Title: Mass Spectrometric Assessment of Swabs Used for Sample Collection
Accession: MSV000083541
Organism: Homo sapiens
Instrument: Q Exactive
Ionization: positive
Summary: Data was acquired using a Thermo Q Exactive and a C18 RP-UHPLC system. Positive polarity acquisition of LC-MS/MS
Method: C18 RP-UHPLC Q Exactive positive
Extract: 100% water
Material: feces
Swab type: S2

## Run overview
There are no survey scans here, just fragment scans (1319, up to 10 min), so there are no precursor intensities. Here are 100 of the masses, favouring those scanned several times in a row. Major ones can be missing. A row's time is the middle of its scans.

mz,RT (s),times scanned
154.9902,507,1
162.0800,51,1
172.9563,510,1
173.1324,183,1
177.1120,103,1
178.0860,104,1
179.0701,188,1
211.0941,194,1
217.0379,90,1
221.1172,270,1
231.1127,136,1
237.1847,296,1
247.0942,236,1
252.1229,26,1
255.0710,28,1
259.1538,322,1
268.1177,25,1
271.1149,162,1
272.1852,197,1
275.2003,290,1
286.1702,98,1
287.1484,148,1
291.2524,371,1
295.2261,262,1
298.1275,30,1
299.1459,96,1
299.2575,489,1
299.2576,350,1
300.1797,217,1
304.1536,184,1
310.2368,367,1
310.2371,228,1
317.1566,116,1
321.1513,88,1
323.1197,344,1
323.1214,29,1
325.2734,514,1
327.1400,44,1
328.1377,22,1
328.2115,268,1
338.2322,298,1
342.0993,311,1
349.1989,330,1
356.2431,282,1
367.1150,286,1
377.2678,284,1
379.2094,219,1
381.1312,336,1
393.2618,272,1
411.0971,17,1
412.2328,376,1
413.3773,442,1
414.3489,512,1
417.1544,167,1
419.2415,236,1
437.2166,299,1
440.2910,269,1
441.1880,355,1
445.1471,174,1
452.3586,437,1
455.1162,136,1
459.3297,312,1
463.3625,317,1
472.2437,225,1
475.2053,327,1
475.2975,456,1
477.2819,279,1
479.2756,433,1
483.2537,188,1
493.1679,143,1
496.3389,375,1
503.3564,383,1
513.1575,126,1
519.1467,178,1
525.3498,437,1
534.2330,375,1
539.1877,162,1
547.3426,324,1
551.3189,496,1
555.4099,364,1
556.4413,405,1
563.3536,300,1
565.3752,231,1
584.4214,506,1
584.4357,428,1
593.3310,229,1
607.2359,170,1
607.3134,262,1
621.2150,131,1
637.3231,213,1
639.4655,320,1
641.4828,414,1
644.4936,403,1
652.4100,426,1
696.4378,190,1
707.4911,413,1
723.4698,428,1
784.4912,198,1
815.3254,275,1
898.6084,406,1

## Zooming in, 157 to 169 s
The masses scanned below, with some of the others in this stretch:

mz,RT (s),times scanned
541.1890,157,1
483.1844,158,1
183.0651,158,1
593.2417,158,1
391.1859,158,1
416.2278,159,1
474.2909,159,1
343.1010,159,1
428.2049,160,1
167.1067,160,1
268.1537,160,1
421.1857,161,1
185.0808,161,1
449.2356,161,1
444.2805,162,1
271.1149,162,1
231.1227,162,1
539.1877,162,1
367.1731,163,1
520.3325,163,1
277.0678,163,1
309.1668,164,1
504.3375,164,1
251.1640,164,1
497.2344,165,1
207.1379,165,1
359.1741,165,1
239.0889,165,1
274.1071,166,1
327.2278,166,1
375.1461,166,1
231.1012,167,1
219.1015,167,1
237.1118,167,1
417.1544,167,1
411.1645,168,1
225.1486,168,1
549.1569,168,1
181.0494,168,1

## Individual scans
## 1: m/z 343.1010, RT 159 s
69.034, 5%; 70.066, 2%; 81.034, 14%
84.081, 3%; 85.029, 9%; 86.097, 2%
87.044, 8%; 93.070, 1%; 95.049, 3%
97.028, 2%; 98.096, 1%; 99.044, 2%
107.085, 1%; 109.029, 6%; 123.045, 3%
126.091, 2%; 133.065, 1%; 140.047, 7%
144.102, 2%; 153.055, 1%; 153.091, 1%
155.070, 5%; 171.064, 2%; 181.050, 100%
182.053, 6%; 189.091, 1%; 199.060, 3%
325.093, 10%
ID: [M+H-H2O]+ of C15H20O10; a weak lead is COc1cc(C(=O)OCC2OC(O)C(O)C(O)C2O)cc(OC)c1O or something close to it. Likely class: Tannins.
Ranked candidates for C15H20O10 [M+H-H2O]+: COc1cc(C(=O)OCC2OC(O)C(O)C(O)C2O)cc(OC)c1O (40%); Benzoic acid + 1O, 2MeO, O-Hex, COc1cc(C(=O)OC2OC(CO)C(O)C(O)C2O)cc(OC)c1O (5%); none of these (55%)
Annotated peaks: 325.093 C15H17O8+; 181.050 C9H9O4+; 155.070 C8H11O3+; 109.029 C6H5O2+; 87.044 C4H7O2+; 85.029 C4H5O2+; 81.034 C5H5O+; 69.034 C4H5O+

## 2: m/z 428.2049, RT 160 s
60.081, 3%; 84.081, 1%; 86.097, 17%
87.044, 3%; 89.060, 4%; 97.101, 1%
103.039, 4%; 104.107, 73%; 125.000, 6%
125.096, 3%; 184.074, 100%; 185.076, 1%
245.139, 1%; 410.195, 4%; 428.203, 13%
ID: Likely the lipid LPC 9:1;O2 (C17H34NO9P, [M+H]+).
Annotated peaks: 428.203 precursor; 184.074 C5H15NO4P+; 125.000 C2H6O4P+; 104.107 C5H14NO+; 103.039 C4H7O3+; 89.060 C4H9O2+; 86.097 C5H12N+

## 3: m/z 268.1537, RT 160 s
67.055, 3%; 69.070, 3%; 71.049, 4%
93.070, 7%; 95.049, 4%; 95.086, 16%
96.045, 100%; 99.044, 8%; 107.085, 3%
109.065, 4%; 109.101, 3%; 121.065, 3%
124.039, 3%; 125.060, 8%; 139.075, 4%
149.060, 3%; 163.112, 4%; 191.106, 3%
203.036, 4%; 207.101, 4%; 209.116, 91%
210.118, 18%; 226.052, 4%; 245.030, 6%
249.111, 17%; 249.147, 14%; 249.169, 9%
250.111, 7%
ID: Tentative composition C14H22NO4+. This ion alone may not settle the call.

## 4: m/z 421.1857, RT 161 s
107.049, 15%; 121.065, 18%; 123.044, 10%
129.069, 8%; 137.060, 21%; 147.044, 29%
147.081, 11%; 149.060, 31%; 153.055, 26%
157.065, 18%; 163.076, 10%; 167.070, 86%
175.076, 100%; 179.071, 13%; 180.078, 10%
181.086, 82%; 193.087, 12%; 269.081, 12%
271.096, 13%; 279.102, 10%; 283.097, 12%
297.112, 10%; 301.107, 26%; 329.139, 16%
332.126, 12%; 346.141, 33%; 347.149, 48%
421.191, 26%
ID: Likely formula C22H28O8 ([M+H]+, ion C22H29O8+).
Annotated peaks: 421.191 precursor; 347.149 C19H23O6+; 346.141 C19H22O6+•; 332.126 C18H20O6+•; 329.139 C19H21O5+; 301.107 C17H17O5+; 271.096 C16H15O4+; 193.087 C11H13O3+; 181.086 C10H13O3+; 180.078 C10H12O3+•; 179.071 C10H11O3+; 175.076 C11H11O2+; 167.070 C9H11O3+; 163.076 C10H11O2+; 157.065 C11H9O+; 153.055 C8H9O3+; 149.060 C9H9O2+; 147.081 C10H11O+; 147.044 C9H7O2+; 137.060 C8H9O2+; 129.069 C10H9+; 123.044 C7H7O2+; 121.065 C8H9O+; 107.049 C7H7O+

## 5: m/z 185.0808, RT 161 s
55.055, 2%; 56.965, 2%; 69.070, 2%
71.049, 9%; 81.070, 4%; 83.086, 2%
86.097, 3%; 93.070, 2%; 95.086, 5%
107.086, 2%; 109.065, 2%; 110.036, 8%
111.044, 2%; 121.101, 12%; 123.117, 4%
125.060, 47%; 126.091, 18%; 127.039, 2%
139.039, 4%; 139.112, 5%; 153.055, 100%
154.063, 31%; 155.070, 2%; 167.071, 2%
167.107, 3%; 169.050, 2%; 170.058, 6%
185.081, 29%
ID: Likely formula C9H12O4 ([M+H]+, ion C9H13O4+).
Ranked candidates for C9H12O4 [M+H]+: 2,4,5-trimethoxyphenol, COc1cc(OC)c(OC)cc1O (20%); 3,4,5-Trimethoxyphenol, COc1cc(O)cc(OC)c1OC (8%); none of these (72%)
Annotated peaks: 185.081 precursor; 154.063 C8H10O3+•; 153.055 C8H9O3+; 139.039 C7H7O3+; 125.060 C7H9O2+; 95.086 C7H11+; 81.070 C6H9+; 71.049 C4H7O+

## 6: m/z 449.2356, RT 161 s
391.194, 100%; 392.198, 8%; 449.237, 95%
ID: Likely formula C19H38O10 ([M+Na]+, ion C19H38NaO10+). This ion alone may not settle the call.
Annotated peaks: 449.237 precursor; 391.194 C16H32NaO9+

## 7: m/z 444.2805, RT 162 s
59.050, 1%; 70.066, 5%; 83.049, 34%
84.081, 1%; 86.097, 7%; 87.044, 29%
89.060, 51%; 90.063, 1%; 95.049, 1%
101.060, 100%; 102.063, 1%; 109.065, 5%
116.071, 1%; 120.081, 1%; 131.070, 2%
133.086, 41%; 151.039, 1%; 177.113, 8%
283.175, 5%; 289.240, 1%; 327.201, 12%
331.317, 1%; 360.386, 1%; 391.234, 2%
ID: Comes out with scan 6, and together they fit one molecule, C19H38O10, as [M+Na]+ there and [M+NH4]+ here. The ion is then C19H42NO10+.
Annotated peaks: 327.201 C14H31O8+; 283.175 C12H27O7+; 177.113 C8H17O4+; 133.086 C6H13O3+; 109.065 C7H9O+; 101.060 C5H9O2+; 89.060 C4H9O2+; 87.044 C4H7O2+; 83.049 C5H7O+

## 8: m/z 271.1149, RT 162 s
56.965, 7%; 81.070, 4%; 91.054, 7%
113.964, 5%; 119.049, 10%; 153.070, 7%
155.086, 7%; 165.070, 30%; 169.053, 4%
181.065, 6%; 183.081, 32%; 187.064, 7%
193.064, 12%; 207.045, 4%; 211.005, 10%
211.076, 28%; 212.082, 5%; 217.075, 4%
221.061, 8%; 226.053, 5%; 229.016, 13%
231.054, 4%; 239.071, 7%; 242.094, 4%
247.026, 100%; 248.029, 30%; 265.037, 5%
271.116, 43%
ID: Tentative composition C11H20NaO6+. This ion alone may not settle the call. Some main peaks are unassigned, so the spectrum may be mixed.

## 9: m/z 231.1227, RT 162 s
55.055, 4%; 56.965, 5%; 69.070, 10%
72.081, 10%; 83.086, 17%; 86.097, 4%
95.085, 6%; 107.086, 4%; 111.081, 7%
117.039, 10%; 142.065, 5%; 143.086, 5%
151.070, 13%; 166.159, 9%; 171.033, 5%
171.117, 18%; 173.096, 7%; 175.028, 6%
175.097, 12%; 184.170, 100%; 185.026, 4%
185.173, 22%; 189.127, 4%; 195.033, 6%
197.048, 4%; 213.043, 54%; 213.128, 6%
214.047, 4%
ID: Composition C11H19O5+; not identified further. A better scan would help confirm this. Some main peaks are unassigned, so the spectrum may be mixed.

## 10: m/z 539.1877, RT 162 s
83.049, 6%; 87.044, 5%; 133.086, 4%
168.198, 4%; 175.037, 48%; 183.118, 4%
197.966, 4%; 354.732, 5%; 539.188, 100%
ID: Tentative composition C27H32NaO10+.
Annotated peaks: 539.188 precursor; 175.037 C8H8NaO3+; 133.086 C6H13O3+; 87.044 C4H7O2+; 83.049 C5H7O+

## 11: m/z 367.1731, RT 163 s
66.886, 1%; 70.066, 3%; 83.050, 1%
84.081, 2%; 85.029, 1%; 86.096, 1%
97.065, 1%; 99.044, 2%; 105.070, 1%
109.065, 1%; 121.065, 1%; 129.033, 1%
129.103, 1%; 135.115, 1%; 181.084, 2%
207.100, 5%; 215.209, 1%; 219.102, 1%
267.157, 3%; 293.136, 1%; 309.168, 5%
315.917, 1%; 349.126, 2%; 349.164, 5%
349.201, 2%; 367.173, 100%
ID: Mass differences fit H2O to 349.164. Low-mass fragments fit 129.103 C6H13N2O+, 121.065 C8H9O+, 109.065 C7H9O+, 105.070 C8H9+, 99.044 C5H7O2+, 97.065 C6H9O+, 86.096 C5H12N+, 84.081 C5H10N+, 83.050 C5H7O+, 70.066 C4H8N+.

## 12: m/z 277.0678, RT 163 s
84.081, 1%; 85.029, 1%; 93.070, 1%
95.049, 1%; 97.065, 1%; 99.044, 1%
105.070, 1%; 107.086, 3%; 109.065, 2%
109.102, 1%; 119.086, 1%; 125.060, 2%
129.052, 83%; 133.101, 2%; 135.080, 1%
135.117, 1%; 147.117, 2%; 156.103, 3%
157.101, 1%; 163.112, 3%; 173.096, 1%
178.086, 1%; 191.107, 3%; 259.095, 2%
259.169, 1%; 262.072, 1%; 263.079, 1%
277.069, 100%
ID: [M+Na]+ of C12H14O6; best candidate, uncertain: 2-[2-(2-hydroxyethoxy)ethoxycarbonyl]benzoic acid, O=C(O)c1ccccc1C(=O)OCCOCCO.
Ranked candidates for C12H14O6 [M+Na]+: 2-[2-(2-hydroxyethoxy)ethoxycarbonyl]benzoic acid, O=C(O)c1ccccc1C(=O)OCCOCCO (52%); none of these (48%)
Annotated peaks: 277.069 precursor; 129.052 C4H10NaO3+

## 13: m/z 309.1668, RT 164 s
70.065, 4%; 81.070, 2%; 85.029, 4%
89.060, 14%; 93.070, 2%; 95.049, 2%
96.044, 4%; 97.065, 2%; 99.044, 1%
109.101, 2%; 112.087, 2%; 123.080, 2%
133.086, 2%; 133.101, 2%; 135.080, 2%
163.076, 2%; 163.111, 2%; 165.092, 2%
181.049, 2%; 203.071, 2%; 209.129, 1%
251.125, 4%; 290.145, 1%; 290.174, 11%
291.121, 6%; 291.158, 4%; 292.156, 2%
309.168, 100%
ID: Low-mass fragments fit 133.101 C10H13+, 133.086 C6H13O3+, 123.080 C8H11O+, 112.087 C5H10N3+, 109.101 C8H13+, 99.044 C5H7O2+, 97.065 C6H9O+, 96.044 C5H6NO+, 95.049 C6H7O+, 93.070 C7H9+, 89.060 C4H9O2+, 85.029 C4H5O2+, 81.070 C6H9+, 70.065 C4H8N+.

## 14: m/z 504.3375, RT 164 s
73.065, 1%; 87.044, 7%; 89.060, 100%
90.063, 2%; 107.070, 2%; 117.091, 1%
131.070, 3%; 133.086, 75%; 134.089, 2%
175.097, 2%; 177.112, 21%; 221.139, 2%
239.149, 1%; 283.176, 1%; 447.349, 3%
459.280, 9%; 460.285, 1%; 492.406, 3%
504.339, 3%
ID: [M+NH4]+ of C22H46O11; best candidate, uncertain: CCOCCOCCOCCOCCOCCOCCOCCOCCOCCOCCO. Likely class: Organooxygen compounds.
Ranked candidates for C22H46O11 [M+NH4]+: CCOCCOCCOCCOCCOCCOCCOCCOCCOCCOCCO (64%); OCCOCCOCCOCCOCCCCOCCOCCOCCOCCOCCO (3%); none of these (33%)
Annotated peaks: 504.339 precursor; 459.280 C20H43O11+; 177.112 C8H17O4+; 133.086 C6H13O3+; 89.060 C4H9O2+; 87.044 C4H7O2+

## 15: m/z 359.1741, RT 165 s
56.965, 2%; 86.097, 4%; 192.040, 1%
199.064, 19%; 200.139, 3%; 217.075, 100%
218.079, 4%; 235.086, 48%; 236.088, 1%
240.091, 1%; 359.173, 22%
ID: Likely metal adduct ion.

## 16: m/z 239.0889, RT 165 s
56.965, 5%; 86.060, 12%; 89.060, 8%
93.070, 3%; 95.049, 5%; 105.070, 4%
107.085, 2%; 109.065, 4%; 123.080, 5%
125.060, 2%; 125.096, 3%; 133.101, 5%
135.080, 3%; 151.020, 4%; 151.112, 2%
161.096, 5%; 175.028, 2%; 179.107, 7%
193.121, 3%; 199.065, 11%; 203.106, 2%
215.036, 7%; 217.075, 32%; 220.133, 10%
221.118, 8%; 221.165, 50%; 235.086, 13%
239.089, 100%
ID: Tentative composition C10H16NaO5+. This ion alone may not settle the call.

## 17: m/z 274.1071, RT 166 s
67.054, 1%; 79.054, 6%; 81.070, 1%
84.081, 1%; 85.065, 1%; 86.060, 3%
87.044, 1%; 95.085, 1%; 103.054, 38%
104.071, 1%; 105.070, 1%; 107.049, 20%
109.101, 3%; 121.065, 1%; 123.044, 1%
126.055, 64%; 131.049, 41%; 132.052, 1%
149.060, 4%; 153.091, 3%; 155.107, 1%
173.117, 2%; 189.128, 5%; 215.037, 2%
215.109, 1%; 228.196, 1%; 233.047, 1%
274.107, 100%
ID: Composition C15H16NO4+; not identified further.
Annotated peaks: 274.107 precursor; 153.091 C9H13O2+; 149.060 C9H9O2+; 131.049 C9H7O+; 126.055 C6H8NO2+; 107.049 C7H7O+; 103.054 C8H7+; 86.060 C4H8NO+; 79.054 C6H7+

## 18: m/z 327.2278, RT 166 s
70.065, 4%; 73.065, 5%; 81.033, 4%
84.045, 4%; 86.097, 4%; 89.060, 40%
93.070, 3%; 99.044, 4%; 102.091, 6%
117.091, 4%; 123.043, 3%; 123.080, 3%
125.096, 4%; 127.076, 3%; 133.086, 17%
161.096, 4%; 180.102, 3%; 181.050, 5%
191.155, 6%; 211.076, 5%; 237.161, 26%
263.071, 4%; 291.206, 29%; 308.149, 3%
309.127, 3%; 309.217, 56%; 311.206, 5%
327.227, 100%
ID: Tentative composition C17H31N2O4+. This ion alone may not settle the call.
Annotated peaks: 327.227 precursor; 309.217 C17H29N2O3+; 291.206 C17H27N2O2+; 191.155 C12H19N2+; 180.102 C10H14NO2+; 161.096 C11H13O+; 127.076 C7H11O2+; 125.096 C8H13O+; 123.080 C8H11O+; 123.043 C7H7O2+; 117.091 C6H13O2+; 102.091 C5H12NO+; 99.044 C5H7O2+; 93.070 C7H9+; 86.097 C5H12N+; 84.045 C4H6NO+; 81.033 C5H5O+; 73.065 C4H9O+; 70.065 C4H8N+

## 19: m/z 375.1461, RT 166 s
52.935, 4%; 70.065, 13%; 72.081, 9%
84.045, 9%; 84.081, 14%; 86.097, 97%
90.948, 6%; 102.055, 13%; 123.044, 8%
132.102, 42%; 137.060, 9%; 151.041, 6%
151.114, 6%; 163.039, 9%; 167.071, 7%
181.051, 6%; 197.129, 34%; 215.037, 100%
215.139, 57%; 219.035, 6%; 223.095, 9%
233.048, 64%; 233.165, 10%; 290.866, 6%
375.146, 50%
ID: Formula candidates: C19H24N2O4P+ 0.55. Top candidate: [M+H]+ of C19H23N2O4P. If C19H24N2O4P+: assigned ions: 233.165 C14H21N2O+, 86.097 C5H12N+, 84.081 C5H10N+, 84.045 C4H6NO+, 72.081 C4H10N+, 70.065 C4H8N+.

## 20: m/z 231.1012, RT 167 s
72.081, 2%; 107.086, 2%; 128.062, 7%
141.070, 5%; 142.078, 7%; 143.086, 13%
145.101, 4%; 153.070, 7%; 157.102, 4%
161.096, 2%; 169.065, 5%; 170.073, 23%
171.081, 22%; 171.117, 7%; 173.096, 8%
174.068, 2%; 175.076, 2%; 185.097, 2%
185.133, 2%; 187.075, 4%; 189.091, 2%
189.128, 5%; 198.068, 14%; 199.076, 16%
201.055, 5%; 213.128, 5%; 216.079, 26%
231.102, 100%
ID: Composition C14H15O3+; not identified further.
Annotated peaks: 231.102 precursor; 216.079 C13H12O3+•; 201.055 C12H9O3+; 199.076 C13H11O2+; 198.068 C13H10O2+•; 189.091 C12H13O2+; 187.075 C12H11O2+; 185.097 C13H13O+; 175.076 C11H11O2+; 173.096 C12H13O+; 171.081 C12H11O+; 170.073 C12H10O+•; 169.065 C12H9O+; 161.096 C11H13O+; 157.102 C12H13+; 153.070 C12H9+; 145.101 C11H13+; 143.086 C11H11+; 142.078 C11H10+•; 141.070 C11H9+; 128.062 C10H8+•; 107.086 C8H11+

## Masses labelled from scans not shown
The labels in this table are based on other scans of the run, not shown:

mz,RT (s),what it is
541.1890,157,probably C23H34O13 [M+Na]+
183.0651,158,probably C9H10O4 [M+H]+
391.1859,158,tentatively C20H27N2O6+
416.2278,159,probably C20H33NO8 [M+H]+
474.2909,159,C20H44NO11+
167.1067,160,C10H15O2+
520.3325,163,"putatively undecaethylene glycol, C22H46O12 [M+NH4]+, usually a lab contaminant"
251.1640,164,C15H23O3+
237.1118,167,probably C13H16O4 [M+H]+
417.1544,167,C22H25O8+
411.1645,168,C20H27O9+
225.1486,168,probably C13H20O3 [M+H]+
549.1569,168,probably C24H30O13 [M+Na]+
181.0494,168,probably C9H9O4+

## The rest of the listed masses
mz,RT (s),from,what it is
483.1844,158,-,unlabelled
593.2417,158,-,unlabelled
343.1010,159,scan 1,"tentatively COc1cc(C(=O)OCC2OC(O)C(O)C(O)C2O)cc(OC)c1O or an isomer, C15H20O10 [M+H-H2O]+"
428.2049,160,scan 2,"likely LPC 9:1;O2, C17H34NO9P [M+H]+"
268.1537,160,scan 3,tentatively C14H22NO4+
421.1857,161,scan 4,probably C22H28O8 [M+H]+
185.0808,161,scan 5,probably C9H12O4 [M+H]+
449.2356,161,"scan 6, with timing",probably [M+Na]+ of the molecule that gives 444.2805 (C19H38O10)
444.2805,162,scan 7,probably C19H38O10 [M+NH4]+
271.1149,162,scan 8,tentatively C11H20NaO6+ (the spectrum may be mixed)
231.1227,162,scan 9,probably C11H19O5+ (the spectrum may be mixed)
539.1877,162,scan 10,tentatively C27H32NaO10+
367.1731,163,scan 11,unlabelled
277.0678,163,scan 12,"tentatively 2-[2-(2-hydroxyethoxy)ethoxycarbonyl]benzoic acid, C12H14O6 [M+Na]+, usually a lab contaminant"
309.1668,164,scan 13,unlabelled
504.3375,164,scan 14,"tentatively CCOCCOCCOCCOCCOCCOCCOCCOCCOCCOCCO, C22H46O11 [M+NH4]+, usually a lab contaminant"
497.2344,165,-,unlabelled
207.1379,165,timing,probably [M+H-H2O]+ of the molecule that gives 225.1486 (C13H20O3)
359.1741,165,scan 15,probably a metal adduct ion
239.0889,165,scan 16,tentatively C10H16NaO5+
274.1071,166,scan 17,C15H16NO4+
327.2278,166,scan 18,tentatively C17H31N2O4+
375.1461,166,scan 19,unlabelled
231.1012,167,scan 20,C14H15O3+
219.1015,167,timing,probably [M+H-H2O]+ of the molecule that gives 237.1118 (C13H16O4)

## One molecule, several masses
- At 162 s, 2 masses probably come from one molecule, C19H38O10: 444.2805 [M+NH4]+ and 449.2356 [M+Na]+.
- At 167 s, 2 masses probably come from one molecule, C13H16O4: 237.1118 [M+H]+ and 219.1015 [M+H-H2O]+.
- At 168 s, 2 masses probably come from one molecule, C13H20O3: 225.1486 [M+H]+ and 207.1379 [M+H-H2O]+.